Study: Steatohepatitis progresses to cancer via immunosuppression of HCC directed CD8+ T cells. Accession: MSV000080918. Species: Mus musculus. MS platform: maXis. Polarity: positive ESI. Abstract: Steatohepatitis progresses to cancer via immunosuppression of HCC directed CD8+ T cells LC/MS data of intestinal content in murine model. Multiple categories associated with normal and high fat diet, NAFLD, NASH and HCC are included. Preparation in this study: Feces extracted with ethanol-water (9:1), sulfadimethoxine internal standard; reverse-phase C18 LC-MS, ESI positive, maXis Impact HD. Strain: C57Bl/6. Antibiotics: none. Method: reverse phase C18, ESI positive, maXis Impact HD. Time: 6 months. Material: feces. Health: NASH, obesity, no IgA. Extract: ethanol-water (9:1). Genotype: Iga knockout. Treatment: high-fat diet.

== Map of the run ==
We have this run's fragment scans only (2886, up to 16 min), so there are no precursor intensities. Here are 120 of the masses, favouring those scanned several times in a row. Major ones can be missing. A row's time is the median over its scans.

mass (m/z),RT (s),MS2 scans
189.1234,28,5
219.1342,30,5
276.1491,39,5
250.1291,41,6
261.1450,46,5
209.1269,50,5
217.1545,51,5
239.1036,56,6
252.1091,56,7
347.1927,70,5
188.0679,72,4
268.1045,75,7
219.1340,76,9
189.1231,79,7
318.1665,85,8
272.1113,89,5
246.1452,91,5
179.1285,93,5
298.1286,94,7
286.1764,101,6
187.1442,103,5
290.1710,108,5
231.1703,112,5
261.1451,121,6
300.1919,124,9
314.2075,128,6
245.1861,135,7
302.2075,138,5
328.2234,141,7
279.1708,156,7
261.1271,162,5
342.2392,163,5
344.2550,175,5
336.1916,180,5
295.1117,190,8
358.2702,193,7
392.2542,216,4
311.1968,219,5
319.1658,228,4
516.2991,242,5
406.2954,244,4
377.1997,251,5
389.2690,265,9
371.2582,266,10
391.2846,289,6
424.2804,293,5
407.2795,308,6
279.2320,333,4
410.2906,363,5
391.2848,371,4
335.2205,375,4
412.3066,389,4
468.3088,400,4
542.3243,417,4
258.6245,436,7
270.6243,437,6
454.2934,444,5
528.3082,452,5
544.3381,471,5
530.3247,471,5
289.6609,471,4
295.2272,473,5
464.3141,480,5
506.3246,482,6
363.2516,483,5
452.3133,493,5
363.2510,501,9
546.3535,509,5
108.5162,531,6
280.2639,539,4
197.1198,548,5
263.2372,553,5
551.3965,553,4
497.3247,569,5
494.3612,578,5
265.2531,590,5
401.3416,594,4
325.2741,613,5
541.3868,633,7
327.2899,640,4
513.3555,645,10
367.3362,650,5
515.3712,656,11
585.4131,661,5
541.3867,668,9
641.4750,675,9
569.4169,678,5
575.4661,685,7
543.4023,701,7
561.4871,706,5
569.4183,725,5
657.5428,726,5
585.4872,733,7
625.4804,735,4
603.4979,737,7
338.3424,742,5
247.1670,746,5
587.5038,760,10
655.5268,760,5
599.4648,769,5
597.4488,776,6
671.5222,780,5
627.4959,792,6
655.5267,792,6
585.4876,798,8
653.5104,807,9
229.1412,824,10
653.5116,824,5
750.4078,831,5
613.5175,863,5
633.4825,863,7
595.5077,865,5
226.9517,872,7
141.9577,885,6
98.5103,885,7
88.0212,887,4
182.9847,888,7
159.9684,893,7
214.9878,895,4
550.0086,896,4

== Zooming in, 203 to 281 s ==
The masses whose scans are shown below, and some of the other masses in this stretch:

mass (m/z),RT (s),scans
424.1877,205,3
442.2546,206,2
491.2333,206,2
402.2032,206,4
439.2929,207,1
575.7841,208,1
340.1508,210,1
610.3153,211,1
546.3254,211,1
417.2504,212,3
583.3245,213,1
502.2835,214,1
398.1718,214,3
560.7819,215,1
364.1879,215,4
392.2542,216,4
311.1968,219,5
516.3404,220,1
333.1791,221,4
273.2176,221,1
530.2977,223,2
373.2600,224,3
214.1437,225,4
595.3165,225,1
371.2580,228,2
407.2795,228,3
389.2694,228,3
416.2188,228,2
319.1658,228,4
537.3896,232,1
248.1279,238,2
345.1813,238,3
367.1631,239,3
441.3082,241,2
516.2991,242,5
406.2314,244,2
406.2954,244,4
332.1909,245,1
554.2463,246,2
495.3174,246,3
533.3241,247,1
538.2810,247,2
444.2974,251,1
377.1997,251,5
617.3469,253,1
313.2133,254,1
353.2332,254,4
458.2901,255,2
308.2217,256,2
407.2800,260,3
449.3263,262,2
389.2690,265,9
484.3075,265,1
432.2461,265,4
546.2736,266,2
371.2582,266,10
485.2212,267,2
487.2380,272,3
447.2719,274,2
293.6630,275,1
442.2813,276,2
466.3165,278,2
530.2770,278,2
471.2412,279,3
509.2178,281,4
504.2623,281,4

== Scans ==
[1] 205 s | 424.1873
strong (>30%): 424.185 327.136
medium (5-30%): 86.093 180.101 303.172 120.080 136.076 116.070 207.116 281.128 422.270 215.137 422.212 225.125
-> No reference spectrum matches. No formula scored well. By mass alone: 120.080 C8H10N+, 116.070 C5H10NO2+. Often a marker: 120.080 (phenylalanine immonium); isomers are possible.

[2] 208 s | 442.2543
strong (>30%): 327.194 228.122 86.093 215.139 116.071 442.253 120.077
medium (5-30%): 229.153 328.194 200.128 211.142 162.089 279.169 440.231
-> The ion is C21H36N3O7+.

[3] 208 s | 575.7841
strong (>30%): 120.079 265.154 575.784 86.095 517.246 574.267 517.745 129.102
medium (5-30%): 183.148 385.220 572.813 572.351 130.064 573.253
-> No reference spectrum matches. No formula scored well. By mass alone: 130.064 C9H8N+, 129.102 C6H13N2O+. Often a marker: 130.064 (indole methylene); isomers are possible.

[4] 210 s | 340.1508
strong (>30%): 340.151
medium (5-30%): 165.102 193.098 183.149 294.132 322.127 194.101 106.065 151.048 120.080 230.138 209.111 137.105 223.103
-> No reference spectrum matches. No formula scored well. By mass alone: 165.102 C9H13N2O+, 120.080 C8H10N+, 106.065 C7H8N+. Often a marker: 120.080 (phenylalanine immonium); isomers are possible.

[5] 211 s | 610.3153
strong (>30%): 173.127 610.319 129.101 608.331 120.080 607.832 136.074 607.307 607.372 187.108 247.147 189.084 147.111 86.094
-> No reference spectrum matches. No formula scored well. By mass alone: 173.127 C8H17N2O2+, 129.101 C6H13N2O+, 120.080 C8H10N+. Often a marker: 120.080 (phenylalanine immonium); isomers are possible.

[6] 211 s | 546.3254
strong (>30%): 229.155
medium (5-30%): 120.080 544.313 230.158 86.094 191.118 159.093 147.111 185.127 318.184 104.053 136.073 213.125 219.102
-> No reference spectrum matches. No formula scored well. By mass alone: 120.080 C8H10N+. Often a marker: 120.080 (phenylalanine immonium); isomers are possible.

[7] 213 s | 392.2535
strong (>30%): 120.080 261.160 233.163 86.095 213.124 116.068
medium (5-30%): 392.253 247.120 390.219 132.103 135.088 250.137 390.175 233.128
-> The ion is C21H34N3O4+. This scan alone may not settle the call.

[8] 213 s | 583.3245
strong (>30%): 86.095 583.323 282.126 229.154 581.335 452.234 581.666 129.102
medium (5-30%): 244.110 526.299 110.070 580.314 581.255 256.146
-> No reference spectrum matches. No formula scored well. By mass alone: 129.102 C6H13N2O+.

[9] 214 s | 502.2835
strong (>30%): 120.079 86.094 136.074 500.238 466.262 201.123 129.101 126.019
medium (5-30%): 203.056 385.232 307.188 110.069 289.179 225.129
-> Best ion formula, uncertain: C25H44NO7S+. This scan alone may not settle the call.

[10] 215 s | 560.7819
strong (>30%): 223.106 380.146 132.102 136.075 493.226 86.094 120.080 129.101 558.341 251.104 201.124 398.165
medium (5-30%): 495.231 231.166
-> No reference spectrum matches. No formula scored well. By mass alone: 136.075 C8H10NO+, 132.102 C6H14NO2+, 129.101 C6H13N2O+, 120.080 C8H10N+. Often a marker: 136.075 (tyrosine immonium), 120.080 (phenylalanine immonium); isomers are possible.

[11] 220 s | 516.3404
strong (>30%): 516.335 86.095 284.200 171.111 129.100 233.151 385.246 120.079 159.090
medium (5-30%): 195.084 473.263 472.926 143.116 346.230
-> Best ion formula, uncertain: C24H46N5O7+. This scan alone may not settle the call.

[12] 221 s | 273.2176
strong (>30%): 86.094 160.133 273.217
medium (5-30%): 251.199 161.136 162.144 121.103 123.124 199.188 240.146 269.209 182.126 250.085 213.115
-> Best ion formula, uncertain: C14H29N2O3+. This scan alone may not settle the call. Some main peaks are unassigned, so the spectrum may be mixed.

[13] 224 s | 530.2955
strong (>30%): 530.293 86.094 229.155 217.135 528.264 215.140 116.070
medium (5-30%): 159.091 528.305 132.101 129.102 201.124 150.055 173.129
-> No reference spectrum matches. No formula scored well. By mass alone: 159.091 C10H11N2+, 132.101 C6H14NO2+, 129.102 C6H13N2O+, 116.070 C5H10NO2+. Often a marker: 159.091 (tryptophan immonium); isomers are possible.

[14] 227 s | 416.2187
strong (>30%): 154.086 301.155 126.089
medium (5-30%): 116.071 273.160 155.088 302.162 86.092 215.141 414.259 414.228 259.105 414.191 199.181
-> Best ion formula, uncertain: C22H30N3O5+. This scan alone may not settle the call. Confidence 0.69.
Fragment ions:
301.155: C20H19N3+•
154.086: C8H12NO2+

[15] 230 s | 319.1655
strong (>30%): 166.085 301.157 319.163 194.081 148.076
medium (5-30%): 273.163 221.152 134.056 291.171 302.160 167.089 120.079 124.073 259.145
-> The ion is C17H23N2O4+. This scan alone may not settle the call.

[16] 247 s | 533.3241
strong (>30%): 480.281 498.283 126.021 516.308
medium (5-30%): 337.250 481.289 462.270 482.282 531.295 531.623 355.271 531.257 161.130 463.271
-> The ion is C26H49N2O7S+. This scan alone may not settle the call.

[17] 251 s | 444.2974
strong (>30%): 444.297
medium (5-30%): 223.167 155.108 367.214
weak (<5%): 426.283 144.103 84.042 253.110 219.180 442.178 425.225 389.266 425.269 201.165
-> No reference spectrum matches. No formula scored well. Precursor loses H2O to 426.283.

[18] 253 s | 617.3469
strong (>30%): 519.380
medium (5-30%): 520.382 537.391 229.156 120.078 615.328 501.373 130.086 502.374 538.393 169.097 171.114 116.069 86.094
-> Best ion formula, uncertain: C30H53N2O9S+. This scan alone may not settle the call.

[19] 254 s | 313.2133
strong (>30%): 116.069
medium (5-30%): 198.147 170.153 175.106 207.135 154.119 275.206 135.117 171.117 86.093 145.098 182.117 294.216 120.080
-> Best ion formula, uncertain: C16H29N2O4+. This scan alone may not settle the call. Some main peaks are unassigned, so the spectrum may be mixed.

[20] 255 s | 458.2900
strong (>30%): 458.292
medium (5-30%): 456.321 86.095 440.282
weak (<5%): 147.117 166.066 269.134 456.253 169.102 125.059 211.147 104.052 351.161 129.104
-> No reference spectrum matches. No formula scored well. By mass alone: 125.059 C7H9O2+.

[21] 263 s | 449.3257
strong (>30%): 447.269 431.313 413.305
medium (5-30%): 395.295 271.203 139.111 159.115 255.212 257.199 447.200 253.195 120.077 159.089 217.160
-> The ion is C27H45O5+. This scan alone may not settle the call.

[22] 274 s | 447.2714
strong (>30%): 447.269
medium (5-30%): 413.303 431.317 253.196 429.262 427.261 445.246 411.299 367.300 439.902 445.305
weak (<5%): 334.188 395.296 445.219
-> Best ion formula, uncertain: C24H40NaO6+. This scan alone may not settle the call.

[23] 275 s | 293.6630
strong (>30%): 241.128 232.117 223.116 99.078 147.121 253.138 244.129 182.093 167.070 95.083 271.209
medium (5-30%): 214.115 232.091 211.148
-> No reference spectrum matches. No formula scored well.

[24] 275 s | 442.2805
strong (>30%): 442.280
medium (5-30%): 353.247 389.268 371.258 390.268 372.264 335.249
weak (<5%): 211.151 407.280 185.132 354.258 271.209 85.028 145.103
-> Best ion formula, uncertain: C23H40NO7+. The call may need more than this one scan.

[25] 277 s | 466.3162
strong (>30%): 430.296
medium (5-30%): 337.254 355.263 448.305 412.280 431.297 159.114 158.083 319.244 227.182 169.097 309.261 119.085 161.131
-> The ion is C26H44NO6+. This scan alone may not settle the call.

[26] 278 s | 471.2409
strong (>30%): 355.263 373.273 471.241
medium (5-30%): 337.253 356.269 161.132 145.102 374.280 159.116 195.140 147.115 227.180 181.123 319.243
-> Best ion formula, uncertain: C24H39O7S+.

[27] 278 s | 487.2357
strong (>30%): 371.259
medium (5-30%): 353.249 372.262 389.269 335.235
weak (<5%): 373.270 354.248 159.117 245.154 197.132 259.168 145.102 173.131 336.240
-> C24H39O8S+; most likely C24H38O8S as [M+H]+. No structure assigned. Confidence 0.77. Class: Steroids and steroid derivatives.
Fragment ions:
371.259: C21H39O3S+
353.249: C21H37O2S+
Possible structures for C24H38O8S [M+H]+ (probability):
0.32 CC(CCC(=O)O)C1CCC2C3C(OS(=O)(=O)O)CC4CC(=O)CCC4(C)C3CC(O)C12C
0.04 CC(CCC(=O)O)C1CCC2C3C(O)CC4CC(=O)CCC4(C)C3CC(OS(=O)(=O)O)C12C (in silico)
0.03 CC(CCC(=O)O)C1CCC2C3C(O)C=C4CC(OS(=O)(=O)O)CCC4(C)C3CC(O)C12C (in silico)
0.61 none of these

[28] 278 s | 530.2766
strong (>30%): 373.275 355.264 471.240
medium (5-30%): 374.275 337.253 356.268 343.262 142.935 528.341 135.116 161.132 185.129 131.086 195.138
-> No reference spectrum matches. No formula scored well.

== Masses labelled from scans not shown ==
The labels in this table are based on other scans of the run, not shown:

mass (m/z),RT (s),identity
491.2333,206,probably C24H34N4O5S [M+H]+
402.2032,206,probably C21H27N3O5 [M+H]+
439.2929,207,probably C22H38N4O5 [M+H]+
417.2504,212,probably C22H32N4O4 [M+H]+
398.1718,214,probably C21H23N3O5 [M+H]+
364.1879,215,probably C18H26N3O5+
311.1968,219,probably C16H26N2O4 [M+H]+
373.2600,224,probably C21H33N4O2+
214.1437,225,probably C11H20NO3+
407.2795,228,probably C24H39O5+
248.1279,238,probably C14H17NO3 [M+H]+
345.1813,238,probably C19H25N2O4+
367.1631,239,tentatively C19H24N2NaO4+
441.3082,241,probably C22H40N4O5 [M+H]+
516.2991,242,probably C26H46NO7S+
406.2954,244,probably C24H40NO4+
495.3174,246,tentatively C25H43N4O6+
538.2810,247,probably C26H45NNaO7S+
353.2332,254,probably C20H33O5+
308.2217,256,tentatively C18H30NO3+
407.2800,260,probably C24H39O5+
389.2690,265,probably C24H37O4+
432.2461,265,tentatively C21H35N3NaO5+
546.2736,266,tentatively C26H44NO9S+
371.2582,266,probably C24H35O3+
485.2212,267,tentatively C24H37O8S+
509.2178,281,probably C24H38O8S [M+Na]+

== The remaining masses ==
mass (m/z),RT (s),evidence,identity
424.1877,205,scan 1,unassigned
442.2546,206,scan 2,probably C21H36N3O7+
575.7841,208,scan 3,unassigned
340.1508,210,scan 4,unassigned
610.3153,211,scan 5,unassigned
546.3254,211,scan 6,unassigned
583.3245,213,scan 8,unassigned
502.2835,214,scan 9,tentatively C25H44NO7S+
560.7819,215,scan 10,unassigned
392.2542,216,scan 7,probably C21H34N3O4+
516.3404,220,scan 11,tentatively C24H46N5O7+
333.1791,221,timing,probably [M+Na]+ of the molecule that gives 311.1968 (C16H26N2O4)
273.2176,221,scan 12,tentatively C14H29N2O3+ (the spectrum may be mixed)
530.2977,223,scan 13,unassigned
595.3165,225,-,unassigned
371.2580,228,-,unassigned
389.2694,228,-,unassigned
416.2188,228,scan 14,tentatively C22H30N3O5+
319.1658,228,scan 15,probably C17H23N2O4+
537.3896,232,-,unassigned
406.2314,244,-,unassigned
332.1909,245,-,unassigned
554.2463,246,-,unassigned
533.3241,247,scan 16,probably C26H49N2O7S+
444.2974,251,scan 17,unassigned
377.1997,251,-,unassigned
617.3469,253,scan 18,tentatively C30H53N2O9S+
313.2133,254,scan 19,tentatively C16H29N2O4+ (the spectrum may be mixed)
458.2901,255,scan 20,unassigned
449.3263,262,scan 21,probably C27H45O5+
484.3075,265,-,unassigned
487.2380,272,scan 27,probably C24H38O8S [M+H]+
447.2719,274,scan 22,tentatively C24H40NaO6+
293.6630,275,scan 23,unassigned
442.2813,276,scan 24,tentatively C23H40NO7+
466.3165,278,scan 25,probably C26H44NO6+
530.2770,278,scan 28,unassigned
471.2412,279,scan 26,tentatively C24H39O7S+
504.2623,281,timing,probably [M+NH4]+ of the molecule that gives 509.2178 (C24H38O8S)

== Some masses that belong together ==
- At 219 s, 2 masses probably come from one molecule, C16H26N2O4: 311.1968 [M+H]+ and 333.1791 [M+Na]+.
- At 281 s, 2 masses probably come from one molecule, C24H38O8S: 509.2178 [M+Na]+ and 504.2623 [M+NH4]+.